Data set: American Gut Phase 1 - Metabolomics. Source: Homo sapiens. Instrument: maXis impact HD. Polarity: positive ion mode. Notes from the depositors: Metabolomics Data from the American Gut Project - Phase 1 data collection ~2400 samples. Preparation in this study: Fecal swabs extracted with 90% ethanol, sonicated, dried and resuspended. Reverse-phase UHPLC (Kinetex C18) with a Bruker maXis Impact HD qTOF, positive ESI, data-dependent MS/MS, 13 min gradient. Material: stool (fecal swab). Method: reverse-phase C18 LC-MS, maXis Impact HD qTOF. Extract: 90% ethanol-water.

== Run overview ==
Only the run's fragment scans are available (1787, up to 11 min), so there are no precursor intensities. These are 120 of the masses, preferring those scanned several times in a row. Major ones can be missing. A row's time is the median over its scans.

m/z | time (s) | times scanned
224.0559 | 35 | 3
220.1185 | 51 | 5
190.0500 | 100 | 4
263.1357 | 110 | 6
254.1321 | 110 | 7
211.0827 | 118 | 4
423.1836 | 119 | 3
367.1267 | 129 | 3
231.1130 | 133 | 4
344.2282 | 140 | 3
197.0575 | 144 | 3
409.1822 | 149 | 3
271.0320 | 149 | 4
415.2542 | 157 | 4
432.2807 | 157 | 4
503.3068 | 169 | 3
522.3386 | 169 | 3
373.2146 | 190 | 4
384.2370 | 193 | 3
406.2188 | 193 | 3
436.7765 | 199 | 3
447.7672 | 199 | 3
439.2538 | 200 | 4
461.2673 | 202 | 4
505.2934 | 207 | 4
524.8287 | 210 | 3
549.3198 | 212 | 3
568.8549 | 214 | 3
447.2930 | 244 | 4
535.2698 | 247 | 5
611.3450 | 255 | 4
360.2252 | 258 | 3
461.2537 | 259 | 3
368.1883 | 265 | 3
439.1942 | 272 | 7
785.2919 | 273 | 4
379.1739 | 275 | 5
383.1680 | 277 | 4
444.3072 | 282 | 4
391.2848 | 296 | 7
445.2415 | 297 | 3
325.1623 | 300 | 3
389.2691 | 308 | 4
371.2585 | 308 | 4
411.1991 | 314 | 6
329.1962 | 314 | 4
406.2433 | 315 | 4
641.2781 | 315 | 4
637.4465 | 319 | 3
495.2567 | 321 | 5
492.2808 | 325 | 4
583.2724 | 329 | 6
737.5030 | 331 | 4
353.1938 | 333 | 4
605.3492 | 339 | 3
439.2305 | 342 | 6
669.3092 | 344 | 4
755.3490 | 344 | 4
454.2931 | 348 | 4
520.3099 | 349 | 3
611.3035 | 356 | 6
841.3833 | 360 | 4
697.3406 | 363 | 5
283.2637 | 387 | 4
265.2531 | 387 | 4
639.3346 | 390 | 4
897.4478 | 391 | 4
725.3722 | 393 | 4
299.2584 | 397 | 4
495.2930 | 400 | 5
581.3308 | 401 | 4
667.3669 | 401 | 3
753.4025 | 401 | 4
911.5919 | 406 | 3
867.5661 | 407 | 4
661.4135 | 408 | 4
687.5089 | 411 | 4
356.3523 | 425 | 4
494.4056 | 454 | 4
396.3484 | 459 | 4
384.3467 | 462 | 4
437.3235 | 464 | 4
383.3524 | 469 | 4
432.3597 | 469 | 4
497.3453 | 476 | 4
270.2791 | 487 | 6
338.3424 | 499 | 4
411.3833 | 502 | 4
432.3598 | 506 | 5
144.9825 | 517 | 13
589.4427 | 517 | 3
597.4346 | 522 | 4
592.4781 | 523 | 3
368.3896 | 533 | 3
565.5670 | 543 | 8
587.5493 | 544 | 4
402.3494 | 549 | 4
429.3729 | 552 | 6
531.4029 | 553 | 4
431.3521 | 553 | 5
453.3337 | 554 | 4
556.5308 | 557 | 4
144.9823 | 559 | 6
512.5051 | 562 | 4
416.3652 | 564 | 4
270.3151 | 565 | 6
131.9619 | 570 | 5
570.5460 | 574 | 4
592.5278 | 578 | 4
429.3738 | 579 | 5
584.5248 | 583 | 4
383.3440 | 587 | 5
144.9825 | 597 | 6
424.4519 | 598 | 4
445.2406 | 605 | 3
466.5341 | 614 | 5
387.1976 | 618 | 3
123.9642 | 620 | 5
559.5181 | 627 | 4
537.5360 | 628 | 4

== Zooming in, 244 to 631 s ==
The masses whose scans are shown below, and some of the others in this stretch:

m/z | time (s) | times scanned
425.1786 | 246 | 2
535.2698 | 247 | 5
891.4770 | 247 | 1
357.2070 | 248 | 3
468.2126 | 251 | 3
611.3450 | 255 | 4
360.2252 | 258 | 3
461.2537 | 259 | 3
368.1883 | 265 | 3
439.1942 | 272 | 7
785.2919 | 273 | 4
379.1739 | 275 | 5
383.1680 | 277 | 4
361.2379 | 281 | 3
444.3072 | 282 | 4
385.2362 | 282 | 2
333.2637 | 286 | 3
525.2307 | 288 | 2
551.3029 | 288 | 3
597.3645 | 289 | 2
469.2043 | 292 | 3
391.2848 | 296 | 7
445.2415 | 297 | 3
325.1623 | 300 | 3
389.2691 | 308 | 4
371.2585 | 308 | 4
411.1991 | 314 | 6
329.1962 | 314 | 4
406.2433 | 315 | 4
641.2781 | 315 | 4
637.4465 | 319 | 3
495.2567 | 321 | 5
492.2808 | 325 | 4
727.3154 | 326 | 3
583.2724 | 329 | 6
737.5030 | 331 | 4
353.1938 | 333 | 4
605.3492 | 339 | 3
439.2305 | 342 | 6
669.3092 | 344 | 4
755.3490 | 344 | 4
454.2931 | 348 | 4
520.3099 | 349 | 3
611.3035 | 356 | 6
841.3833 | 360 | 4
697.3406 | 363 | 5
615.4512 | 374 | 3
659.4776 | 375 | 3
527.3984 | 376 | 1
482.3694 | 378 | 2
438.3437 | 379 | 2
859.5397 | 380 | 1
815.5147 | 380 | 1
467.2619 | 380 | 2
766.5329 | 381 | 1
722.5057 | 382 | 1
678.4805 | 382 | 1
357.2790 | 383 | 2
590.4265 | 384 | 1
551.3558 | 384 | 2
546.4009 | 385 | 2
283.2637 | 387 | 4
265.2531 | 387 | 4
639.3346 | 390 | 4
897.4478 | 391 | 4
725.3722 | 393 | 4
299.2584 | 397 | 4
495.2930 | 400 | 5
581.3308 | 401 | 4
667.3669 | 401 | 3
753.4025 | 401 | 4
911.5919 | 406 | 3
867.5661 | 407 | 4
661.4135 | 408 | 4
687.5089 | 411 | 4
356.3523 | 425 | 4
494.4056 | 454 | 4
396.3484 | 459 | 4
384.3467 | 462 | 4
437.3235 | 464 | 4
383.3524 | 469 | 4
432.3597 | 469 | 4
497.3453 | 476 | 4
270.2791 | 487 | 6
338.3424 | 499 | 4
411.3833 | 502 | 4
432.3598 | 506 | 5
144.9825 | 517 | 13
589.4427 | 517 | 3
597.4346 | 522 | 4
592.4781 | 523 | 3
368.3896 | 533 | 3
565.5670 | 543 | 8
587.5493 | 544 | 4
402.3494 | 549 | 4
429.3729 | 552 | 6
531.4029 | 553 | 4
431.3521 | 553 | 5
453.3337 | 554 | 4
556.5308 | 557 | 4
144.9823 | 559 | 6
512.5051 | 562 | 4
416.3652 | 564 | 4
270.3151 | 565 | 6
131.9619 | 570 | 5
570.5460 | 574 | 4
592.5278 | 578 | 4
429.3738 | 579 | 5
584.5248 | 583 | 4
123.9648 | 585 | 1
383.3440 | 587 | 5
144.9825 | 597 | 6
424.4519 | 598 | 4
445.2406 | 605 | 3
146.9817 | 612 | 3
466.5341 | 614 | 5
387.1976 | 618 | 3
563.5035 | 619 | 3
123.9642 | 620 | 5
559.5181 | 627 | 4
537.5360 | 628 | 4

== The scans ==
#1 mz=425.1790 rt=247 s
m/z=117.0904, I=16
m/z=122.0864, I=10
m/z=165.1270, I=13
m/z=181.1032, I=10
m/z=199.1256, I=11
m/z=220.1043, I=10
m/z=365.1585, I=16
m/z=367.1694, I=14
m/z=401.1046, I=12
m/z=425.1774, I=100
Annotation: Best ion formula, uncertain: C19H30NaO9+. This scan alone may not settle the call.

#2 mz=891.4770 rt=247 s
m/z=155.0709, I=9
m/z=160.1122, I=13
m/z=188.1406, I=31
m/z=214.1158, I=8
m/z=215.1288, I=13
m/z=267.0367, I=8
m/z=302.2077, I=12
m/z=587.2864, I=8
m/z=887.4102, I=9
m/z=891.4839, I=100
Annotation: Small ions: 160.1122 C11H14N+, 155.0709 C8H11O3+.

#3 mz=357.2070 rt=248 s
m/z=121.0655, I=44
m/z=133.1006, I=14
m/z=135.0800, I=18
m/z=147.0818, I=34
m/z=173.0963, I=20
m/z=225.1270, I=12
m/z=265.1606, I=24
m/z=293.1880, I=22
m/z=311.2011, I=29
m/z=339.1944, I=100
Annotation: Composition C22H29O4+; not identified further. This scan alone may not settle the call.

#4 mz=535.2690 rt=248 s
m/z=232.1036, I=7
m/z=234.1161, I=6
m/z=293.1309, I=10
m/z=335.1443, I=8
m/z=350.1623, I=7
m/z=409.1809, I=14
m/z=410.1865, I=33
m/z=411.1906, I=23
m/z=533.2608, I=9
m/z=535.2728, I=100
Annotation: No annotation.

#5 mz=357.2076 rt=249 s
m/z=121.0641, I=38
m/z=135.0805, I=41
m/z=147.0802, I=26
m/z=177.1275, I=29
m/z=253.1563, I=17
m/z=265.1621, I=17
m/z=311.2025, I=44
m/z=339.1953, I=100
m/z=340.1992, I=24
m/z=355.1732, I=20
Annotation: Best ion formula, uncertain: C22H29O4+. This scan alone may not settle the call.
Peaks: 339.1953 = C22H27O3+ (H2O lost); 177.1275 = C12H17O+; 147.0802 = C10H11O+; 135.0805 = C9H11O+; 121.0641 = C8H9O+
Chance of each structure for C22H28O4 [M+H]+: CC(C(=O)O)C1CCC2C3CCC4=CC(=O)C=CC4(C)C3C(=O)CC12C, p=0.05; CC1CC2C3CCC4=CC(=O)C=CC4(C)C3CCC2(C)C1C(=O)C(=O)O, p=0.03; CC(C(=O)O)C1CCC2C3CCC4=CC(=O)C=CC4(C)C3CC(=O)C12C (in silico), p=0.03; CC1CC2C3CCC4=CC(=O)C=CC4(C)C34OC4CC2(C)C1C(=O)CO, p=0.03; none of these, p=0.86

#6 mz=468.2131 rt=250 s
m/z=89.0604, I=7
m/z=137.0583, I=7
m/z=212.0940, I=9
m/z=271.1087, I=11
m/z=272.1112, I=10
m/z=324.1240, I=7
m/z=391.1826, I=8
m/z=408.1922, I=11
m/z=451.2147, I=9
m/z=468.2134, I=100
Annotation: Best ion formula, uncertain: C25H30N3O6+. This scan alone may not settle the call.

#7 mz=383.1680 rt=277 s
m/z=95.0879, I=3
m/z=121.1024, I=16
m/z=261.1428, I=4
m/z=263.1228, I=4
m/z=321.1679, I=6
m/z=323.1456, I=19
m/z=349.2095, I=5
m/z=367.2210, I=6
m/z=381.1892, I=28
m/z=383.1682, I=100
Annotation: Best ion formula, uncertain: C17H28NaO8+.

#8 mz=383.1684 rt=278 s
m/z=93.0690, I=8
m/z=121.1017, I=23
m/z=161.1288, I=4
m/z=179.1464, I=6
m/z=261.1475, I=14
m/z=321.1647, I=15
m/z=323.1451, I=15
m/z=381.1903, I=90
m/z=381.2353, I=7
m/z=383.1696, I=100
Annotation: Best ion formula, uncertain: C17H28NaO8+. This scan alone may not settle the call.

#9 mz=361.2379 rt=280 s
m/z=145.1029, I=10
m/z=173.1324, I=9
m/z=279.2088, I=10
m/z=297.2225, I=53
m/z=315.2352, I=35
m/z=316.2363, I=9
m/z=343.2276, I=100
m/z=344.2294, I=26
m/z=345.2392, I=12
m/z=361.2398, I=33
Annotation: Composition C22H33O4+; not identified further. This scan alone may not settle the call.
Peaks: 361.2398 = C22H33O4+ (precursor); 343.2276 = C22H31O3+ (H2O lost); 297.2225 = C21H29O+ (CH2O2 + H2O lost); 173.1324 = C13H17+

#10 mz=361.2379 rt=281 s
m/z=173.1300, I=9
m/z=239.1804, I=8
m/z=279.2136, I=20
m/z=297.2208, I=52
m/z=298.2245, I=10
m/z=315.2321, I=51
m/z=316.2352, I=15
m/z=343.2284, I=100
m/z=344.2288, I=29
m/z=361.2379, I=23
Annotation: Composition C22H33O4+; not identified further. This scan alone may not settle the call.
Peaks: 361.2379 = C22H33O4+ (precursor); 343.2284 = C22H31O3+ (H2O lost); 315.2321 = C21H31O2+ (CH2O2 lost); 239.1804 = C18H23+

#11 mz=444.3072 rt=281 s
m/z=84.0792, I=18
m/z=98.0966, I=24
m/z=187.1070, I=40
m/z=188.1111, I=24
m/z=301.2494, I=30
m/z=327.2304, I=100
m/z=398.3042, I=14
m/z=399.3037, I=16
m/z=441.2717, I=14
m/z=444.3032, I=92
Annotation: Small ions: 98.0966 C6H12N+.

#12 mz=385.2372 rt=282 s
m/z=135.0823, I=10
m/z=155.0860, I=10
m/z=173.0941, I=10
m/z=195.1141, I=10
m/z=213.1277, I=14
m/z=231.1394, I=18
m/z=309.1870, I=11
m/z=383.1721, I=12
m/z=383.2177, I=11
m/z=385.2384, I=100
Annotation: Likely formula C24H32O4 ([M+H]+, ion C24H33O4+).

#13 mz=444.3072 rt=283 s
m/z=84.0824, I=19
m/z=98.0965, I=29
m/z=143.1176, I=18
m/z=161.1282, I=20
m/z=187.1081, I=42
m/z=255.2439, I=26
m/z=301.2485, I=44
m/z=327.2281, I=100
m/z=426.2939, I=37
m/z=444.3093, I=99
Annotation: Best ion formula, uncertain: C22H42N3O6+.
Peaks: 444.3093 = C22H42N3O6+ (precursor); 327.2281 = C17H31N2O4+; 301.2485 = C16H33N2O3+; 255.2439 = C15H31N2O+; 187.1081 = C8H15N2O3+; 161.1282 = C7H17N2O2+; 143.1176 = C7H15N2O+; 98.0965 = C6H12N+

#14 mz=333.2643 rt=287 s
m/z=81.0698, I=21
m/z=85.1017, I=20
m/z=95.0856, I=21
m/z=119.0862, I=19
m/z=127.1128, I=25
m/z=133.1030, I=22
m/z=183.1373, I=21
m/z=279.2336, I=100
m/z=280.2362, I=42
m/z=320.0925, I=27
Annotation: Composition C18H37O5+; not identified further. This scan alone may not settle the call.

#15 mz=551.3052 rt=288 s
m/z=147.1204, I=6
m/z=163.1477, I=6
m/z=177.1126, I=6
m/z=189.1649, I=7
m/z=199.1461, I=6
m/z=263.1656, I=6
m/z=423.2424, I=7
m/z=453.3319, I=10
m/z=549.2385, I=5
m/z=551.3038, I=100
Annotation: Composition C30H47O7S+; not identified further. This scan alone may not settle the call.

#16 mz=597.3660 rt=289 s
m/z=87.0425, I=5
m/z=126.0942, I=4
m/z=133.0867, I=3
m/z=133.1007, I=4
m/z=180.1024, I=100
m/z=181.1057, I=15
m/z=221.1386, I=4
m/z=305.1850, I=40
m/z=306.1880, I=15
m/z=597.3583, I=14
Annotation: Tentatively Stercobilinogen, CCC1C(=O)NC(Cc2[nH]c(Cc3[nH]c(CC4NC(=O)C(C)C4CC)c(C)c3CCC(=O)O)c(CCC(=O)O)c2C)C1C (C33H48N4O6, [M+H]+). Class: Tetrapyrroles and derivatives.
Peaks: 180.1024 = C10H14NO2+; 133.1007 = C10H13+
Chance of each structure for C33H48N4O6 [M+H]+: Stercobilinogen, CCC1C(=O)NC(Cc2[nH]c(Cc3[nH]c(CC4NC(=O)C(C)C4CC)c(C)c3CCC(=O)O)c(CCC(=O)O)c2C)C1C, p=0.69; none of these, p=0.31

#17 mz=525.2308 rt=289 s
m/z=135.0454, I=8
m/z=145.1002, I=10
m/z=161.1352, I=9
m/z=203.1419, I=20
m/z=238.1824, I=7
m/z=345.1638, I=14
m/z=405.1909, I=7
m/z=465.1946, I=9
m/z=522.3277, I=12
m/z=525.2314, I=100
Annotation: Best ion formula, uncertain: C24H38NaO11+. This scan alone may not settle the call.

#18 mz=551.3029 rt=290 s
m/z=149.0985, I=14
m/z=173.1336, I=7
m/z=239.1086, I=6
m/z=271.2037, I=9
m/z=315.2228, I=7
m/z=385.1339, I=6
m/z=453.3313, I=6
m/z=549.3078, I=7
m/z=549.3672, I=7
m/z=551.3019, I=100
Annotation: Composition C30H47O7S+; not identified further. This scan alone may not settle the call.

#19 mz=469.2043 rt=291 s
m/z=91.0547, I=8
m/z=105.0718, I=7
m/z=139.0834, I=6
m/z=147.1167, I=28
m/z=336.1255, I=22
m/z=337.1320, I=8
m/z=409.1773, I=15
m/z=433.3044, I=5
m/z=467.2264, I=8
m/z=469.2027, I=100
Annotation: Best ion formula, uncertain: C21H34NaO10+. This scan alone may not settle the call.

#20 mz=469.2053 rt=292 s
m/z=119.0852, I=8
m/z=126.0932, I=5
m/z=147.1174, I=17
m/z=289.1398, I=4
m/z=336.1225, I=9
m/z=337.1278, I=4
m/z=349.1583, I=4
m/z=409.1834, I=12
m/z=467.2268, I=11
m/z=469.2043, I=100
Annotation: Composition C21H34NaO10+; not identified further. This scan alone may not settle the call.

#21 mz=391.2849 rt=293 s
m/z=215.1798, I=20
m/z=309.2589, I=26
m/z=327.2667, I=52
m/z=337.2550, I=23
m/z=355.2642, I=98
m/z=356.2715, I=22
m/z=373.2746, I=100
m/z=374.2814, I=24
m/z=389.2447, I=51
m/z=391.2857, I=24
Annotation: [M+H]+ of C24H38O4; a weak lead is 12-Ketolithocholic acid, CC(CCC(=O)O)C1CCC2C3CCC4CC(O)CCC4(C)C3CC(=O)C12C or something close to it. Class: Steroids and steroid derivatives.
Peaks: 391.2857 = C24H39O4+ (precursor); 374.2814 = C24H38O3+•; 373.2746 = C24H37O3+ (H2O lost); 356.2715 = C24H36O2+•; 355.2642 = C24H35O2+ (2 H2O lost); 309.2589 = C23H33+; 215.1798 = C16H23+
Chance of each structure for C24H38O4 [M+H]+: 12-Ketolithocholic acid, CC(CCC(=O)O)C1CCC2C3CCC4CC(O)CCC4(C)C3CC(=O)C12C, p=0.12; 3beta-Hydroxy-11-oxo-5beta-cholan-24-oic Acid, CC(CCC(=O)O)C1CCC2C3CCC4CC(O)CCC4(C)C3C(=O)CC12C, p=0.08; CC(CCC(=O)O)C1CCC2C3CCC4CCCCC4(C)C3C(=O)C(O)C12C, p=0.04; 3a,7k-chenodeoxy-cholic-acid, CC(CCC(=O)O)C1CCC2C3C(=O)CC4CC(O)CCC4(C)C3CCC12C, p=0.04; none of these, p=0.72

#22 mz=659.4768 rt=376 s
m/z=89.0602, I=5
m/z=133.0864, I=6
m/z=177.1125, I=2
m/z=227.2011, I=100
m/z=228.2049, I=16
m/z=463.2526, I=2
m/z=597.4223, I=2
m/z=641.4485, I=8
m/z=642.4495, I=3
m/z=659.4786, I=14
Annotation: Small ions: 133.0864 C6H13O3+, 89.0602 C4H9O2+. Tentative formulas, best first: C42H63N2O4+, score 0.18.

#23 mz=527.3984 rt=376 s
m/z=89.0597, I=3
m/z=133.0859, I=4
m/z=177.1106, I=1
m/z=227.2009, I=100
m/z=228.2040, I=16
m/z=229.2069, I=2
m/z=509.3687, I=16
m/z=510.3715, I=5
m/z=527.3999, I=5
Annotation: Tentative formulas, best first: C28H55N4O3S+, score 0.29.

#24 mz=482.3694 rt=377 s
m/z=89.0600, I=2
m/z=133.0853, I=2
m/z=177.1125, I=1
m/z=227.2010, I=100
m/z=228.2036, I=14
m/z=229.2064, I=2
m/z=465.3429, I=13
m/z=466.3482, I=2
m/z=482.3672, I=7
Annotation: Likely CCCCCCCCCCCC(=O)OCCOCCOCCOCCOCCOCCO or a close isomer (C24H48O8, [M+NH4]+). Class: Fatty Acyls.
Peaks: 482.3672 = C24H52NO8+ (precursor); 465.3429 = C24H49O8+ (NH3 lost); 227.2010 = C14H27O2+

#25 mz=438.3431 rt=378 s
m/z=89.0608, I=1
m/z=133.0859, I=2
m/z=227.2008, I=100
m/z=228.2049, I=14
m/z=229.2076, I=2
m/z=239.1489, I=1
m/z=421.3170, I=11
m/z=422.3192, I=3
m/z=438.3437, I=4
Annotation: Likely CCCCCCCCCCCC(=O)OCCOCCOCCOCCOCCO or a close isomer (C22H44O7, [M+NH4]+). Class: Fatty Acyls.
Peaks: 438.3437 = C22H48NO7+ (precursor); 421.3170 = C22H45O7+ (NH3 lost); 227.2008 = C14H27O2+

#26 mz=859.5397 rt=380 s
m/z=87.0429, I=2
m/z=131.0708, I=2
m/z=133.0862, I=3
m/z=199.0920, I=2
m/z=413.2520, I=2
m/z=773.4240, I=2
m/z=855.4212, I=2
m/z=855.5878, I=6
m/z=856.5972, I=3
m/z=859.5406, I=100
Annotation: Best ion formula, uncertain: C43H80NaO15+. This scan alone may not settle the call.

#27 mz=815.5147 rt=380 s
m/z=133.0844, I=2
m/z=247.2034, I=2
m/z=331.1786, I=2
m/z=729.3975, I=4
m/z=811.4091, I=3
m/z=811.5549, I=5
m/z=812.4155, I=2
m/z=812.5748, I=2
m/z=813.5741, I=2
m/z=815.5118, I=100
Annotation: Best ion formula, uncertain: C41H76NaO14+. Another ion of the same compound would help confirm this.

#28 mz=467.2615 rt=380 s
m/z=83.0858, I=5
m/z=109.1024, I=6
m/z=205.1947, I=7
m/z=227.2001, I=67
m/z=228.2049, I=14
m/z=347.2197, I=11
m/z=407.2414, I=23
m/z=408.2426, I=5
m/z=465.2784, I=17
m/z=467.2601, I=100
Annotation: Likely formula C23H40O8 ([M+Na]+, ion C23H40NaO8+).
Peaks: 467.2601 = C23H40NaO8+ (precursor); 407.2414 = C21H36NaO6+ (C2H4O2 lost); 347.2197 = C19H32NaO4+; 227.2001 = C14H27O2+; 205.1947 = C15H25+; 83.0858 = C6H11+

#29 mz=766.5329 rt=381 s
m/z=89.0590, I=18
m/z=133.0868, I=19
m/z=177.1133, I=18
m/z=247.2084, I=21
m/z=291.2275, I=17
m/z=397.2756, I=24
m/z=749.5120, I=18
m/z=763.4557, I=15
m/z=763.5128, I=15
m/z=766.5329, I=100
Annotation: Best ion formula, uncertain: C39H76NO13+. This scan alone may not settle the call.

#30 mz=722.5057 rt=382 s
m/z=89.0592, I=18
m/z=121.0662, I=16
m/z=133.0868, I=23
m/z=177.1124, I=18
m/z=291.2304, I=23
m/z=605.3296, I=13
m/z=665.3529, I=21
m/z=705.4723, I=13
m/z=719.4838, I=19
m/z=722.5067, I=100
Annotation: Tentatively CCCCCCCCCc1ccc(OCCOCCOCCOCCOCCOCCOCCOCCOCCOCCOCCO)cc1 (C37H68O12, [M+NH4]+).

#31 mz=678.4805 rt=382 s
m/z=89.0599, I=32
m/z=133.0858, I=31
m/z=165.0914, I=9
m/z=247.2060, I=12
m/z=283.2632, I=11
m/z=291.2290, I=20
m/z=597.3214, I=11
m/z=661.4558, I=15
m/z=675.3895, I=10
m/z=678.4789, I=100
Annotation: Composition C35H68NO11+; not identified further. This scan alone may not settle the call.

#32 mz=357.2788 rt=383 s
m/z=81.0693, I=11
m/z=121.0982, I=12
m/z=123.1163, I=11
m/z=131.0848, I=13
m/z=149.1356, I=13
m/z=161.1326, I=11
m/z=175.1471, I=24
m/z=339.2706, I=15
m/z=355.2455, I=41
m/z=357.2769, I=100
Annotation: Small ions: 161.1326 C12H17+.

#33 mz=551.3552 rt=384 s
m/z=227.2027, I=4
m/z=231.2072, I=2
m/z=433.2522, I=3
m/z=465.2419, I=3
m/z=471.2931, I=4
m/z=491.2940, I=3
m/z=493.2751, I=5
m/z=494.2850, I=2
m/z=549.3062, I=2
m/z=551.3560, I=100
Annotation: Composition C29H52NaO8+; not identified further. Another ion of the same compound would help confirm this.

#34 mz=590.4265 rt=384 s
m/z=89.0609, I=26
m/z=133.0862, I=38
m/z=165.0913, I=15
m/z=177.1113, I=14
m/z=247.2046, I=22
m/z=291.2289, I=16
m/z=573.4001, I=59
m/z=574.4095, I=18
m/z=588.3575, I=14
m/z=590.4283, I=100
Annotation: Tentatively CCCCCCCCCc1ccc(OCCOCCOCCOCCOCCOCCOCCOCCO)cc1 (C31H56O9, [M+NH4]+).

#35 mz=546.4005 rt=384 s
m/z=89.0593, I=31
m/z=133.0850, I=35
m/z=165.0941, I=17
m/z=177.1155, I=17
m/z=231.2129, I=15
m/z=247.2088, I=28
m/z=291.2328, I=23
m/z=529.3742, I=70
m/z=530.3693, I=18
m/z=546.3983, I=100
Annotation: Composition C29H56NO8+; not identified further. This scan alone may not settle the call.

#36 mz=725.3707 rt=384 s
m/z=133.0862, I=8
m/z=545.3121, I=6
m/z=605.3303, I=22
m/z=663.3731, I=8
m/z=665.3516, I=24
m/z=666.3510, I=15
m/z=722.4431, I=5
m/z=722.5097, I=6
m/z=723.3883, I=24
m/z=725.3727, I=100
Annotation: Best ion formula, uncertain: C35H58NaO14+. This scan alone may not settle the call.

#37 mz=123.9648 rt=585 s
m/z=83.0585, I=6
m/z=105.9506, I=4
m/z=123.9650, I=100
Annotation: Reads as inorganic or metal-containing ion. This scan alone may not settle the call.

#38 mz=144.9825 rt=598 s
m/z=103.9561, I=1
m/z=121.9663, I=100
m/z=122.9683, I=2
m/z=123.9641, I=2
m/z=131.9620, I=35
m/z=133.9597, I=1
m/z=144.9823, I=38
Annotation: Reads as inorganic or metal-containing ion.

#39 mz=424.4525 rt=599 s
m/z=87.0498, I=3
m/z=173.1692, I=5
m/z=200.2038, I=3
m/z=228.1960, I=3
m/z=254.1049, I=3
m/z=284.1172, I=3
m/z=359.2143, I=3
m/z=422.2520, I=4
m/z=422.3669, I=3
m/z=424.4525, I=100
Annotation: Best ion formula, uncertain: C28H58NO+. This scan alone may not settle the call.

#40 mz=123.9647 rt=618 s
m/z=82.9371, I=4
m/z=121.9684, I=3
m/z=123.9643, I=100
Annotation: Reads as inorganic or metal-containing ion. This scan alone may not settle the call.

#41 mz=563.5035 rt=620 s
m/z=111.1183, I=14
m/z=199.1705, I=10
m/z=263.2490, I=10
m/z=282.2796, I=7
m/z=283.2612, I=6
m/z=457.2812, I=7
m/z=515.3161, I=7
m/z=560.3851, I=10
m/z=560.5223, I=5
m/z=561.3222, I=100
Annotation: Composition C36H67O4+; not identified further. This scan alone may not settle the call. Some main peaks are unassigned, so the spectrum may be mixed.

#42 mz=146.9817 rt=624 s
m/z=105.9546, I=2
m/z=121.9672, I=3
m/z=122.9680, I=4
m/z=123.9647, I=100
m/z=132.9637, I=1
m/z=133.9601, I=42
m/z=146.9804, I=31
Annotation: Reads as inorganic or metal-containing ion.

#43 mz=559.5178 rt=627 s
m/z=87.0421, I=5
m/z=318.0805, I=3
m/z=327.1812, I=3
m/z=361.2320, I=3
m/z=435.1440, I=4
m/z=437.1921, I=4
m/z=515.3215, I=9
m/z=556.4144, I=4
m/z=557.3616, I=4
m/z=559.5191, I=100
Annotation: Best ion formula, uncertain: C34H68N2NaO2+. Another ion of the same compound would help confirm this.

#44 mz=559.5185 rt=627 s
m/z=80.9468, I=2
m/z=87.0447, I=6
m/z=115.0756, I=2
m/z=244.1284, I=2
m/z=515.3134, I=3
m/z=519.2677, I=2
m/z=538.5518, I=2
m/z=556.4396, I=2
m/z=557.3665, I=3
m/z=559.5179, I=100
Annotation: Composition C34H68N2NaO2+; not identified further. Another ion of the same compound would help confirm this.

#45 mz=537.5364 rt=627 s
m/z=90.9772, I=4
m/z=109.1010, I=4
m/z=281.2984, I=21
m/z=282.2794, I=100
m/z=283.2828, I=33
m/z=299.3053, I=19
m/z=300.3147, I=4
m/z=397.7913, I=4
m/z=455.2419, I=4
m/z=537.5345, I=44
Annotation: [M+H]+ of C34H68N2O2; a weak lead is N-[2-(hexadecanoylamino)ethyl]hexadecanamide, CCCCCCCCCCCCCCCC(=O)NCCNC(=O)CCCCCCCCCCCCCCC or something close to it. Class: Fatty Acyls. This scan alone may not settle the call.
Peaks: 537.5345 = C34H69N2O2+ (precursor); 282.2794 = C18H36NO+; 109.1010 = C8H13+

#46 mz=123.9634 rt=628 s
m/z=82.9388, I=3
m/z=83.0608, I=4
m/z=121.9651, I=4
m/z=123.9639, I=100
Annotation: Reads as inorganic or metal-containing ion.

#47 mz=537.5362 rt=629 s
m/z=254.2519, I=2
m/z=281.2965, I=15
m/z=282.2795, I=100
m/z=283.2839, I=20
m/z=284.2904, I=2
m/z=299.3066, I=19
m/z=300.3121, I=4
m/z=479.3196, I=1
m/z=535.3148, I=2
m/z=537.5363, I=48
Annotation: [M+H]+ of C34H68N2O2; a weak lead is N-[2-(hexadecanoylamino)ethyl]hexadecanamide, CCCCCCCCCCCCCCCC(=O)NCCNC(=O)CCCCCCCCCCCCCCC or something close to it. Class: Fatty Acyls.
Peaks: 537.5363 = C34H69N2O2+ (precursor); 299.3066 = C18H39N2O+; 282.2795 = C18H36NO+; 281.2965 = C18H37N2+

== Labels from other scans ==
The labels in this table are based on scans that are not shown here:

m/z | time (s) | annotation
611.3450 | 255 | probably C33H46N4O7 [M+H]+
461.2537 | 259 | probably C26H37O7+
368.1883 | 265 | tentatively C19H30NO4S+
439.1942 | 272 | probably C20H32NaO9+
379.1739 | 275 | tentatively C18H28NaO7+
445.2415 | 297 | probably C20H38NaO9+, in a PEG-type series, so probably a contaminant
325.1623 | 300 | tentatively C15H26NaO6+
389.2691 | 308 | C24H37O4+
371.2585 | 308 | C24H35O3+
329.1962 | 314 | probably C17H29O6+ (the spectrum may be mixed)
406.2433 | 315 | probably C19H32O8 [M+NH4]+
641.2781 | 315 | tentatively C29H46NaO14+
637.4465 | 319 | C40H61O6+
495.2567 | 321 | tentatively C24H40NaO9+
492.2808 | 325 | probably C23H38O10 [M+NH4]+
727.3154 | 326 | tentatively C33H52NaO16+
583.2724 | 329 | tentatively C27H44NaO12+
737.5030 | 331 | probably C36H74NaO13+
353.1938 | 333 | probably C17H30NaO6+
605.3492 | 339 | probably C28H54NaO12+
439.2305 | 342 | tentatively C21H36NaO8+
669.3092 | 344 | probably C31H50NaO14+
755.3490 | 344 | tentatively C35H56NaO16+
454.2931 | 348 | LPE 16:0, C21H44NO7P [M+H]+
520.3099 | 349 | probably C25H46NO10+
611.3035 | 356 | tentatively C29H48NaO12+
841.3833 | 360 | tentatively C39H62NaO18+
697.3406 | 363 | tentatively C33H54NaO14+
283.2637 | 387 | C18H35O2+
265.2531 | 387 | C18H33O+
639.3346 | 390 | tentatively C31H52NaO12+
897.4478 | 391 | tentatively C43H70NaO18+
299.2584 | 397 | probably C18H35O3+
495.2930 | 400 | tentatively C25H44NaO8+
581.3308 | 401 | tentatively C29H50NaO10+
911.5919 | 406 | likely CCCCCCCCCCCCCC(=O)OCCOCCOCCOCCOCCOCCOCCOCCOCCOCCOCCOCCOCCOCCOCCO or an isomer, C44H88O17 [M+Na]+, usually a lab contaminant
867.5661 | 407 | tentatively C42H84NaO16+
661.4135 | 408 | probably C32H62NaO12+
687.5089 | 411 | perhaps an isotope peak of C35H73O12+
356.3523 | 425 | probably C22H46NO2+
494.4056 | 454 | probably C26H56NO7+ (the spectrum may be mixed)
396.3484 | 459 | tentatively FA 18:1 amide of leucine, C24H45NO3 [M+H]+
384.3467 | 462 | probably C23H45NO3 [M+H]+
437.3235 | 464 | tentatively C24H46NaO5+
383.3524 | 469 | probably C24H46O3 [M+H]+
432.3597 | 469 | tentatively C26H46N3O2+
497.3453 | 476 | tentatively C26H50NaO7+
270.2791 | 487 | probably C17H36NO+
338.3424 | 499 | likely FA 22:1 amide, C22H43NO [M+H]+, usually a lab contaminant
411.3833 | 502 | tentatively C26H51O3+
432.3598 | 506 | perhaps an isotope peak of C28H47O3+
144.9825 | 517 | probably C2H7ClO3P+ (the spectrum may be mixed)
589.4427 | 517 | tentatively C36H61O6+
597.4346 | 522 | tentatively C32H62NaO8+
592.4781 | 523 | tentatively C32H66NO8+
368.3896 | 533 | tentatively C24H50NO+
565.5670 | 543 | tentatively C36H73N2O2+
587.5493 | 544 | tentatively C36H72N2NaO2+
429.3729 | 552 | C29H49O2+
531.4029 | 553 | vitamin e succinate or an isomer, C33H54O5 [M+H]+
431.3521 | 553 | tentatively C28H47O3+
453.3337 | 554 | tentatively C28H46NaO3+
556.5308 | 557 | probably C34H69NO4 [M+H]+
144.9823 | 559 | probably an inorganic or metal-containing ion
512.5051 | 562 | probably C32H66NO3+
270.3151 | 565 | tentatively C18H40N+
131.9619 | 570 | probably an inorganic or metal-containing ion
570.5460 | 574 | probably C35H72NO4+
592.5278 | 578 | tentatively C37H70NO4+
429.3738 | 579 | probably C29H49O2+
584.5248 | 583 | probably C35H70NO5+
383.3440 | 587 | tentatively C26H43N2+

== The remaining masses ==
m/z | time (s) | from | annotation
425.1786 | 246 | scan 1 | tentatively C19H30NaO9+
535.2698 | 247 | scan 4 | unlabelled
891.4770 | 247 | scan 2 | unlabelled
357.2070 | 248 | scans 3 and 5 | probably C22H29O4+
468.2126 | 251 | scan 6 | tentatively C25H30N3O6+
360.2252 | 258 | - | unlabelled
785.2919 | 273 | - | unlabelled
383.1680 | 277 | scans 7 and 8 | tentatively C17H28NaO8+
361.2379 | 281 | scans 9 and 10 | probably C22H33O4+
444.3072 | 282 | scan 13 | tentatively C22H42N3O6+
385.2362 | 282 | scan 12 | probably C24H32O4 [M+H]+
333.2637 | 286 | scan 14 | probably C18H37O5+
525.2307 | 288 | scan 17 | tentatively C24H38NaO11+
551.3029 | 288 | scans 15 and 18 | probably C30H47O7S+
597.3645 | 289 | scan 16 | tentatively Stercobilinogen, C33H48N4O6 [M+H]+
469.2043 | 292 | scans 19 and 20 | tentatively C21H34NaO10+
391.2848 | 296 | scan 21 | tentatively 12-Ketolithocholic acid or an isomer, C24H38O4 [M+H]+
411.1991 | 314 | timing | probably [M+Na]+ of the molecule that gives 406.2433 (C19H32O8)
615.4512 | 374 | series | likely a PEG-type polymer or detergent, one of a series with steps of C2H4O
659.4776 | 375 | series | likely a PEG-type polymer or detergent, one of a series with steps of C2H4O
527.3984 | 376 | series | likely a PEG-type polymer or detergent, one of a series with steps of C2H4O
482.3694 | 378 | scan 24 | likely CCCCCCCCCCCC(=O)OCCOCCOCCOCCOCCOCCO or an isomer, C24H48O8 [M+NH4]+, usually a lab contaminant
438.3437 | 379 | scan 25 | likely CCCCCCCCCCCC(=O)OCCOCCOCCOCCOCCO or an isomer, C22H44O7 [M+NH4]+, usually a lab contaminant
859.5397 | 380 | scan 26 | tentatively C43H80NaO15+
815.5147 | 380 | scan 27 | tentatively C41H76NaO14+
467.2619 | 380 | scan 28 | probably C23H40O8 [M+Na]+
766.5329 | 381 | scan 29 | tentatively C39H76NO13+
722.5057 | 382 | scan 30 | tentatively CCCCCCCCCc1ccc(OCCOCCOCCOCCOCCOCCOCCOCCOCCOCCOCCO)cc1, C37H68O12 [M+NH4]+, usually a lab contaminant
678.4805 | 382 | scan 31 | probably C35H68NO11+
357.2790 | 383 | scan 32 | unlabelled
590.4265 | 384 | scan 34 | tentatively CCCCCCCCCc1ccc(OCCOCCOCCOCCOCCOCCOCCOCCO)cc1, C31H56O9 [M+NH4]+, usually a lab contaminant
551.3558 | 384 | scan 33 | probably C29H52NaO8+
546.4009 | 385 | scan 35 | probably C29H56NO8+
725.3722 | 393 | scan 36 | tentatively C35H58NaO14+
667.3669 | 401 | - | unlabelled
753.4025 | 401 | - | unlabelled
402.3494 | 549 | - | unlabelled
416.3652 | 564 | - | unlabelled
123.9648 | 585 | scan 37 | probably an inorganic or metal-containing ion
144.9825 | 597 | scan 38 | probably an inorganic or metal-containing ion
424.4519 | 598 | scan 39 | tentatively C28H58NO+
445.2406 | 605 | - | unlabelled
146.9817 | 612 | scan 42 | probably an inorganic or metal-containing ion
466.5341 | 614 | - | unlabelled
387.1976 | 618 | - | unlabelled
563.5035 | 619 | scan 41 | probably C36H67O4+ (the spectrum may be mixed)
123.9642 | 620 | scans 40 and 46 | probably an inorganic or metal-containing ion
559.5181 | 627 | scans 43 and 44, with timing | probably [M+Na]+ of the molecule that gives 537.5360 (tentatively N-[2-(hexadecanoylamino)ethyl]hexadecanamide or an isomer), usually a lab contaminant
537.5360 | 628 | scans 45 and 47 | tentatively N-[2-(hexadecanoylamino)ethyl]hexadecanamide or an isomer, C34H68N2O2 [M+H]+, usually a lab contaminant

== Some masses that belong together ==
- At 315 s, 2 masses probably come from one molecule, C19H32O8: 406.2433 [M+NH4]+ and 411.1991 [M+Na]+.
- At 628 s, 2 masses probably come from one molecule, tentatively N-[2-(hexadecanoylamino)ethyl]hexadecanamide or an isomer (C34H68N2O2), usually a lab contaminant: 537.5360 [M+H]+ and 559.5181 [M+Na]+.